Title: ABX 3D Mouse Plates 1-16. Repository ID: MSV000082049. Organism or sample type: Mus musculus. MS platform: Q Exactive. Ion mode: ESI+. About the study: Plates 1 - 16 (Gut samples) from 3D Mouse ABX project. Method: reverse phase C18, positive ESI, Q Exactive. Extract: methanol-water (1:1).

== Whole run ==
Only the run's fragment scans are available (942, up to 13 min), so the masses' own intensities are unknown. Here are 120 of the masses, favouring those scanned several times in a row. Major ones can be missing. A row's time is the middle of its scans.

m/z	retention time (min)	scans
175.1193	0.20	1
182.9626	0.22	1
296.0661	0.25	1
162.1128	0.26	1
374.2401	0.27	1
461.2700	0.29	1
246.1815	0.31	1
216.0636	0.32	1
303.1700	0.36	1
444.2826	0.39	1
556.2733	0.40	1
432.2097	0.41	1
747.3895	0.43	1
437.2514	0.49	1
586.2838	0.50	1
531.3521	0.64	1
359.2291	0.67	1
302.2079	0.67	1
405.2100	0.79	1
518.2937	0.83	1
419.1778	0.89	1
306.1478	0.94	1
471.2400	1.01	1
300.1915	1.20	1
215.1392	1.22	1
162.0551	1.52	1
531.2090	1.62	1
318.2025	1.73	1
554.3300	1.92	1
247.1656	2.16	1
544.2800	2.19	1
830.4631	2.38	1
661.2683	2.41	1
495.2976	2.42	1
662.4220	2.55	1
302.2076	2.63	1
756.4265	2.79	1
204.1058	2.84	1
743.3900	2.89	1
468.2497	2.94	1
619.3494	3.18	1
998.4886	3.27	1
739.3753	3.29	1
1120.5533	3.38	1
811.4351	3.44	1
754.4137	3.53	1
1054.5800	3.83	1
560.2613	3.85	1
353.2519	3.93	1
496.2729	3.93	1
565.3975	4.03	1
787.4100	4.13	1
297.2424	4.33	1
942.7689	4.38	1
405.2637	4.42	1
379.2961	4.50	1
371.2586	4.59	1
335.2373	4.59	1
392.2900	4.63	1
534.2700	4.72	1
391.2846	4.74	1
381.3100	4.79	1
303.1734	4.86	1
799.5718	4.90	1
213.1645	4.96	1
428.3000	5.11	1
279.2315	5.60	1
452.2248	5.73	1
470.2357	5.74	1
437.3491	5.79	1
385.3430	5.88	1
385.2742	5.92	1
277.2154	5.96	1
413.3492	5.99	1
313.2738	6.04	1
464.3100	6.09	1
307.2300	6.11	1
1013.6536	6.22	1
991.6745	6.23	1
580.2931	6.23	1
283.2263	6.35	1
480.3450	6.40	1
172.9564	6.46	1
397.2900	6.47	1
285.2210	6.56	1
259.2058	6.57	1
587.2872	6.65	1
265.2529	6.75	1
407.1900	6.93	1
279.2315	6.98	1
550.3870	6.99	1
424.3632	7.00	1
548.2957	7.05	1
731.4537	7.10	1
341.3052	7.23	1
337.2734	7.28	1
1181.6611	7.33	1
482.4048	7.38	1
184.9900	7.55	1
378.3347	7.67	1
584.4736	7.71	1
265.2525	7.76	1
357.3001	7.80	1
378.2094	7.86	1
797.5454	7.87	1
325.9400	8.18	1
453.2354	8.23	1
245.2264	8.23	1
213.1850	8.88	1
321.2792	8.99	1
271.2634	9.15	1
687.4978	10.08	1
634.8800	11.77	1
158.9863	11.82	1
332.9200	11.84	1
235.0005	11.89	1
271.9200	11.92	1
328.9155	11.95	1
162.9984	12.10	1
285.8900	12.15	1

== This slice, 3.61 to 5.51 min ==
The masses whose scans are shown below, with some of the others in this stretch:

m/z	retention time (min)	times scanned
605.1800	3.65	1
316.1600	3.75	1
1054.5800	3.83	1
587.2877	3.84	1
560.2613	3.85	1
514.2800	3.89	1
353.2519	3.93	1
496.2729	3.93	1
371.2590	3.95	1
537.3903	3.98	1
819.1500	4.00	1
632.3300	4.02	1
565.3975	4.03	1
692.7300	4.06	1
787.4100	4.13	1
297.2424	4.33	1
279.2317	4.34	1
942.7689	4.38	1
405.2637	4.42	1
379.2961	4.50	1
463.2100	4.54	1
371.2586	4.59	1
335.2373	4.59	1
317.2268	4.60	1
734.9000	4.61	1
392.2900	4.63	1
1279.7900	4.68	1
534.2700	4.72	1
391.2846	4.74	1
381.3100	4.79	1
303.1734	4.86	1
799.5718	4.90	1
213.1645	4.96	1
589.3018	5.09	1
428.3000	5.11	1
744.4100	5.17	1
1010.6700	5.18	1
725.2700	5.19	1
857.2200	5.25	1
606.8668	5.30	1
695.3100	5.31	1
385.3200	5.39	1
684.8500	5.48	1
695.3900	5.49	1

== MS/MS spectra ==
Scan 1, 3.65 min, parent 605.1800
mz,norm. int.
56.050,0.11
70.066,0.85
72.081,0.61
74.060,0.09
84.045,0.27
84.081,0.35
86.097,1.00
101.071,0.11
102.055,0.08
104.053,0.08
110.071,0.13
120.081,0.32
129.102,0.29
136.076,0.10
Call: By mass alone: 129.102 C6H13N2O+, 120.081 C8H10N+, 110.071 C5H8N3+, 102.055 C4H8NO2+, 101.071 C4H9N2O+, 86.097 C5H12N+, 84.081 C5H10N+, 84.045 C4H6NO+, 74.060 C3H8NO+, 72.081 C4H10N+, 70.066 C4H8N+, 56.050 C3H6N+. Commonly read as 120.081 (phenylalanine immonium), 86.097 (leucine or isoleucine immonium), 84.081 (lysine or pipecolate immonium), though other structures fit. Formula: undetermined. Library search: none.

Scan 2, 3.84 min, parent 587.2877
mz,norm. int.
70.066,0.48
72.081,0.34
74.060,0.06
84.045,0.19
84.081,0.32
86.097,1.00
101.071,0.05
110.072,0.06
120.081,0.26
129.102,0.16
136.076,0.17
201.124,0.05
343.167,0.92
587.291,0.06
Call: Likely formula C33H38N4O6 ([M+H]+, ion C33H39N4O6+). (p = 0.82).
Peaks:
  587.291 C33H39N4O6+ (precursor)
  343.167 C19H23N2O4+
  201.124 C9H17N2O3+
  136.076 C8H10NO+
  129.102 C6H13N2O+
  120.081 C8H10N+
  110.072 C5H8N3+
  101.071 C4H9N2O+
  86.097 C5H12N+
  84.081 C5H10N+
  84.045 C4H6NO+
  74.060 C3H8NO+
  72.081 C4H10N+
  70.066 C4H8N+

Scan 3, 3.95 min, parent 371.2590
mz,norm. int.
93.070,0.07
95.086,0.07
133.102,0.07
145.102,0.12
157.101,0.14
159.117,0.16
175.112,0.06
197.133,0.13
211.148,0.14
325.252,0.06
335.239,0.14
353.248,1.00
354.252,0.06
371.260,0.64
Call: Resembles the [M+H]+ spectrum of 9-acetyl-17-hydroxy-10,14-dimethyl-20-oxahexacyclo[11.9.0.0<2,10>.0<4,9>.0<14, 19>.0<19,21>]docosane (CC(=O)C12CCCCC1CC1C3CC4OC45CC(O)CCC5(C)C3CCC12C, m/z 387.2894); the precursor differs by -CH4. Likely C24H34O3, observed as [M+H]+. The link is tentative.
Peaks:
  371.260 C24H35O3+ (precursor)
  353.248 C24H33O2+
  335.239 C24H31O+
  325.252 C23H33O+
  211.148 C16H19+
  197.133 C15H17+
  175.112 C12H15O+
  159.117 C12H15+
  157.101 C12H13+
  145.102 C11H13+
  133.102 C10H13+
  95.086 C7H11+
  93.070 C7H9+

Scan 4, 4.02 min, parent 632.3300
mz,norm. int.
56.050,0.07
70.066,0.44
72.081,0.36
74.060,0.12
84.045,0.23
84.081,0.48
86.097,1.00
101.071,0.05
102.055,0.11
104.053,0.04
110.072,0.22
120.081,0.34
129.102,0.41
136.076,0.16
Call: By mass alone: 136.076 C8H10NO+, 129.102 C6H13N2O+, 120.081 C8H10N+, 102.055 C4H8NO2+, 86.097 C5H12N+, 84.081 C5H10N+, 84.045 C4H6NO+, 74.060 C3H8NO+, 72.081 C4H10N+, 70.066 C4H8N+, 56.050 C3H6N+. Commonly read as 136.076 (tyrosine immonium), 120.081 (phenylalanine immonium), 86.097 (leucine or isoleucine immonium), though other structures fit. Formula: undetermined. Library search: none.

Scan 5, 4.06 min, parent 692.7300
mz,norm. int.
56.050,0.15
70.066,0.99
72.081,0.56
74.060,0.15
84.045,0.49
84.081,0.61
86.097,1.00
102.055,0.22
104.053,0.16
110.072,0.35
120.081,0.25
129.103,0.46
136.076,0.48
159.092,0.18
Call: By mass alone: 136.076 C8H10NO+, 120.081 C8H10N+, 102.055 C4H8NO2+, 86.097 C5H12N+, 84.081 C5H10N+, 84.045 C4H6NO+, 74.060 C3H8NO+, 72.081 C4H10N+, 70.066 C4H8N+, 56.050 C3H6N+. Commonly read as 136.076 (tyrosine immonium), 120.081 (phenylalanine immonium), 86.097 (leucine or isoleucine immonium), though other structures fit. Formula candidates: C46H94NO2+, score 0.50. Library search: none.

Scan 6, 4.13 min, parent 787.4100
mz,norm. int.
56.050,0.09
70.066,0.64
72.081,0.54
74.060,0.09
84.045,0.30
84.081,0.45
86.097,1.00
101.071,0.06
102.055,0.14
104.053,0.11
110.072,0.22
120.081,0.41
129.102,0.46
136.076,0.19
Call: By mass alone: 136.076 C8H10NO+, 129.102 C6H13N2O+, 120.081 C8H10N+, 102.055 C4H8NO2+, 101.071 C4H9N2O+, 86.097 C5H12N+, 84.081 C5H10N+, 84.045 C4H6NO+, 74.060 C3H8NO+, 72.081 C4H10N+, 70.066 C4H8N+, 56.050 C3H6N+. Commonly read as 136.076 (tyrosine immonium), 120.081 (phenylalanine immonium), 86.097 (leucine or isoleucine immonium), though other structures fit. Formula: undetermined. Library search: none.

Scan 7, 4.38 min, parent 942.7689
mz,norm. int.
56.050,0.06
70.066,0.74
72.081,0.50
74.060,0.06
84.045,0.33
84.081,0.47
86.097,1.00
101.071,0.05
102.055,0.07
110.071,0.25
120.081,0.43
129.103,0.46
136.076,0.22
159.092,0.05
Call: By mass alone: 159.092 C10H11N2+, 136.076 C8H10NO+, 129.103 C6H13N2O+, 120.081 C8H10N+, 110.071 C5H8N3+, 102.055 C4H8NO2+, 101.071 C4H9N2O+, 86.097 C5H12N+, 84.081 C5H10N+, 84.045 C4H6NO+, 74.060 C3H8NO+, 72.081 C4H10N+, 70.066 C4H8N+, 56.050 C3H6N+. Commonly read as 136.076 (tyrosine immonium), 120.081 (phenylalanine immonium), 110.071 (histidine immonium), though other structures fit. Formula: undetermined. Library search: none.

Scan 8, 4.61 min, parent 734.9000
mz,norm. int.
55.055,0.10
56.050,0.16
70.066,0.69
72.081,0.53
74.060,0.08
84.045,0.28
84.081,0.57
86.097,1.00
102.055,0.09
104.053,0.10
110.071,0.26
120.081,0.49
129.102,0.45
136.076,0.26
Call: By mass alone: 136.076 C8H10NO+, 129.102 C6H13N2O+, 120.081 C8H10N+, 110.071 C5H8N3+, 102.055 C4H8NO2+, 86.097 C5H12N+, 84.081 C5H10N+, 84.045 C4H6NO+, 74.060 C3H8NO+, 72.081 C4H10N+, 70.066 C4H8N+, 56.050 C3H6N+, 55.055 C4H7+. Commonly read as 136.076 (tyrosine immonium), 120.081 (phenylalanine immonium), 110.071 (histidine immonium), though other structures fit. Formula: undetermined. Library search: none.

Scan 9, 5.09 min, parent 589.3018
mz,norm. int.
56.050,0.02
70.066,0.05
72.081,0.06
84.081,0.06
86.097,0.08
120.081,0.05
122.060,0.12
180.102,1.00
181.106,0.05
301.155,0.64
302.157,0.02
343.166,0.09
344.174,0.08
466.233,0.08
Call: Likely formula C33H40N4O6 ([M+H]+, ion C33H41N4O6+). (p = 0.95).
Peaks:
  466.233 C26H32N3O5+
  343.166 C19H23N2O4+
  301.155 C17H21N2O3+
  180.102 C10H14NO2+
  122.060 C7H8NO+
  120.081 C8H10N+
  86.097 C5H12N+
  84.081 C5H10N+
  72.081 C4H10N+
  70.066 C4H8N+
Candidates for C33H40N4O6 [M+H]+, with the chance of each:
  C=CC1=C(C)C(Cc2[nH]c(Cc3[nH]c(CC4NC(=O)C(C)=C4C=C)c(C)c3CCC(=O)O)c(CCC(=O)O)c2C)NC1=O: 0.23
  CCC1=C(C)C(=O)NC1=Cc1[nH]c(Cc2[nH]c(C=C3NC(=O)C(C)=C3CC)c(C)c2CCC(=O)O)c(CCC(=O)O)c1C: 0.03
  C=CC1=C(C)C(Cc2[nH]c(Cc3[nH]c(CC4NC(=O)C(C=C)=C4C)c(C)c3CCC(=O)O)c(CCC(=O)O)c2C)NC1=O (in silico): 0.03
  not listed: 0.71

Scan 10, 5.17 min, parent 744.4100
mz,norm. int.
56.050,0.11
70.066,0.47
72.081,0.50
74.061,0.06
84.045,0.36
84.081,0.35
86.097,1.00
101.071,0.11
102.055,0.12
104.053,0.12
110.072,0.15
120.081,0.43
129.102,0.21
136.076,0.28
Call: By mass alone: 136.076 C8H10NO+, 129.102 C6H13N2O+, 120.081 C8H10N+, 110.072 C5H8N3+, 102.055 C4H8NO2+, 101.071 C4H9N2O+, 86.097 C5H12N+, 84.081 C5H10N+, 84.045 C4H6NO+, 74.061 C3H8NO+, 72.081 C4H10N+, 70.066 C4H8N+, 56.050 C3H6N+. Commonly read as 136.076 (tyrosine immonium), 120.081 (phenylalanine immonium), 86.097 (leucine or isoleucine immonium), though other structures fit. Formula: undetermined. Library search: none.

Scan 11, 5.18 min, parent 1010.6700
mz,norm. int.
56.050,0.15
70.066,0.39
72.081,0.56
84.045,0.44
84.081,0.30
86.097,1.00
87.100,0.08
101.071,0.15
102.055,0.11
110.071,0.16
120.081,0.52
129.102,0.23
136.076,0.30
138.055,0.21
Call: By mass alone: 136.076 C8H10NO+, 120.081 C8H10N+, 110.071 C5H8N3+, 102.055 C4H8NO2+, 101.071 C4H9N2O+, 86.097 C5H12N+, 84.081 C5H10N+, 84.045 C4H6NO+, 72.081 C4H10N+, 70.066 C4H8N+, 56.050 C3H6N+. Commonly read as 136.076 (tyrosine immonium), 120.081 (phenylalanine immonium), 110.071 (histidine immonium), though other structures fit. Formula: undetermined. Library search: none.

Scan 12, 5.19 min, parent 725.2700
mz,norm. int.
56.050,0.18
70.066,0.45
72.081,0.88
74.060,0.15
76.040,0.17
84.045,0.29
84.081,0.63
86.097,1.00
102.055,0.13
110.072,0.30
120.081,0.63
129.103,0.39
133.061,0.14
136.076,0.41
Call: Formula only (level 4): C28H44N4O18, [M+H]+.
Peaks:
  136.076 C8H10NO+
  133.061 C4H9N2O3+
  129.103 C6H13N2O+
  120.081 C8H10N+
  110.072 C5H8N3+
  102.055 C4H8NO2+
  86.097 C5H12N+
  84.081 C5H10N+
  84.045 C4H6NO+
  76.040 C2H6NO2+
  74.060 C3H8NO+
  72.081 C4H10N+
  70.066 C4H8N+
  56.050 C3H6N+

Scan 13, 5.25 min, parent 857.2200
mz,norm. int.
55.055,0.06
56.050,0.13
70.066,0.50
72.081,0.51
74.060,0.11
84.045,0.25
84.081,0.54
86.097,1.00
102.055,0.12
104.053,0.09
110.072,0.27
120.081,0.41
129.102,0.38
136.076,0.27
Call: By mass alone: 136.076 C8H10NO+, 120.081 C8H10N+, 102.055 C4H8NO2+, 86.097 C5H12N+, 84.081 C5H10N+, 84.045 C4H6NO+, 74.060 C3H8NO+, 72.081 C4H10N+, 70.066 C4H8N+, 56.050 C3H6N+, 55.055 C4H7+. Commonly read as 136.076 (tyrosine immonium), 120.081 (phenylalanine immonium), 86.097 (leucine or isoleucine immonium), though other structures fit. Formula: undetermined. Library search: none.

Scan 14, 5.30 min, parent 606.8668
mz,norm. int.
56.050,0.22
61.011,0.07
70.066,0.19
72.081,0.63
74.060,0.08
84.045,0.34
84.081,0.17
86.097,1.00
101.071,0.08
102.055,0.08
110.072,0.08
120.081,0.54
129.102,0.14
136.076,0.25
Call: By mass alone: 136.076 C8H10NO+, 129.102 C6H13N2O+, 120.081 C8H10N+, 110.072 C5H8N3+, 102.055 C4H8NO2+, 101.071 C4H9N2O+, 86.097 C5H12N+, 84.081 C5H10N+, 84.045 C4H6NO+, 74.060 C3H8NO+, 72.081 C4H10N+, 70.066 C4H8N+, 56.050 C3H6N+. Commonly read as 136.076 (tyrosine immonium), 120.081 (phenylalanine immonium), 86.097 (leucine or isoleucine immonium), though other structures fit. Formula: undetermined. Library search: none.

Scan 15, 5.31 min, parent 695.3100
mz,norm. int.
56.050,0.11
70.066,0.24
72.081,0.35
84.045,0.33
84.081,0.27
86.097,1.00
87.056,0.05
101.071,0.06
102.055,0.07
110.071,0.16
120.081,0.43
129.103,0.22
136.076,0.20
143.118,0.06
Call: By mass alone: 143.118 C7H15N2O+, 136.076 C8H10NO+, 129.103 C6H13N2O+, 120.081 C8H10N+, 110.071 C5H8N3+, 102.055 C4H8NO2+, 101.071 C4H9N2O+, 87.056 C3H7N2O+, 86.097 C5H12N+, 84.081 C5H10N+, 84.045 C4H6NO+, 72.081 C4H10N+, 70.066 C4H8N+, 56.050 C3H6N+. Commonly read as 136.076 (tyrosine immonium), 120.081 (phenylalanine immonium), 110.071 (histidine immonium), though other structures fit. Formula candidates: C27H47N6O15+, score 0.08. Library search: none.

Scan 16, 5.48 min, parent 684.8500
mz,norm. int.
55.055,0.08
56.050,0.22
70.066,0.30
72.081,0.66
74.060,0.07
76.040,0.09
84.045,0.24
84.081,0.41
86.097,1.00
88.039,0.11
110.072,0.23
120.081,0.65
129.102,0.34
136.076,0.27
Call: By mass alone: 136.076 C8H10NO+, 129.102 C6H13N2O+, 120.081 C8H10N+, 88.039 C3H6NO2+, 86.097 C5H12N+, 84.081 C5H10N+, 84.045 C4H6NO+, 76.040 C2H6NO2+, 74.060 C3H8NO+, 72.081 C4H10N+, 70.066 C4H8N+, 56.050 C3H6N+, 55.055 C4H7+. Commonly read as 136.076 (tyrosine immonium), 120.081 (phenylalanine immonium), 86.097 (leucine or isoleucine immonium), though other structures fit. Formula: undetermined. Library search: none.

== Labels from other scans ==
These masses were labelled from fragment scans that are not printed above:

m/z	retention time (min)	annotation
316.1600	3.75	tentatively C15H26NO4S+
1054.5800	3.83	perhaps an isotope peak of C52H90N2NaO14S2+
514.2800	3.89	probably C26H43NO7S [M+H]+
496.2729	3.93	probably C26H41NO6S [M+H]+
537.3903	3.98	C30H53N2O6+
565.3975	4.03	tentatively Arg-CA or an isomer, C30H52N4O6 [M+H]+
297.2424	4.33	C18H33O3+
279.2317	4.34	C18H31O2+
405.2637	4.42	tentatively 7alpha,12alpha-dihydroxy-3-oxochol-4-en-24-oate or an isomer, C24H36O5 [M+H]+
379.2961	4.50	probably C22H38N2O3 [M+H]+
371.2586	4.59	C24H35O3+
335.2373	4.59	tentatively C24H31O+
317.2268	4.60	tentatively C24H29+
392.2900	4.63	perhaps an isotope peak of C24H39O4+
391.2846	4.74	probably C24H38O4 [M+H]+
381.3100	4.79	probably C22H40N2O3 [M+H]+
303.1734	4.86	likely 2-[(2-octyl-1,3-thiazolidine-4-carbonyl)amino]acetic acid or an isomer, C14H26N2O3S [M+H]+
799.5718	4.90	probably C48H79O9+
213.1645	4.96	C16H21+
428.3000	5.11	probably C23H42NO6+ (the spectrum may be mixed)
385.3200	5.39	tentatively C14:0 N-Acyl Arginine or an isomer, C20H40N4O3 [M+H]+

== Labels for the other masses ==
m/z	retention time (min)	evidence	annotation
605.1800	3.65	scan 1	unassigned
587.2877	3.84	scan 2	probably C33H38N4O6 [M+H]+
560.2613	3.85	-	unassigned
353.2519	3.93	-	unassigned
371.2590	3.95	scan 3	probably C24H34O3 [M+H]+
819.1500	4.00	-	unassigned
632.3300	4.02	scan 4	unassigned
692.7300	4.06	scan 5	unassigned
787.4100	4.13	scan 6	unassigned
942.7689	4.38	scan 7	unassigned
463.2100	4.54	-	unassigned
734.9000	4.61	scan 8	unassigned
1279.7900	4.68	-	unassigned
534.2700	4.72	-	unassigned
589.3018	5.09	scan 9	probably C33H40N4O6 [M+H]+
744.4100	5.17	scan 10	unassigned
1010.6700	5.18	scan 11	unassigned
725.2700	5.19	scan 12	probably C28H44N4O18 [M+H]+
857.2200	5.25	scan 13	unassigned
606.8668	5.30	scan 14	unassigned
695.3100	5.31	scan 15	unassigned
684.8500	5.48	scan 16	unassigned
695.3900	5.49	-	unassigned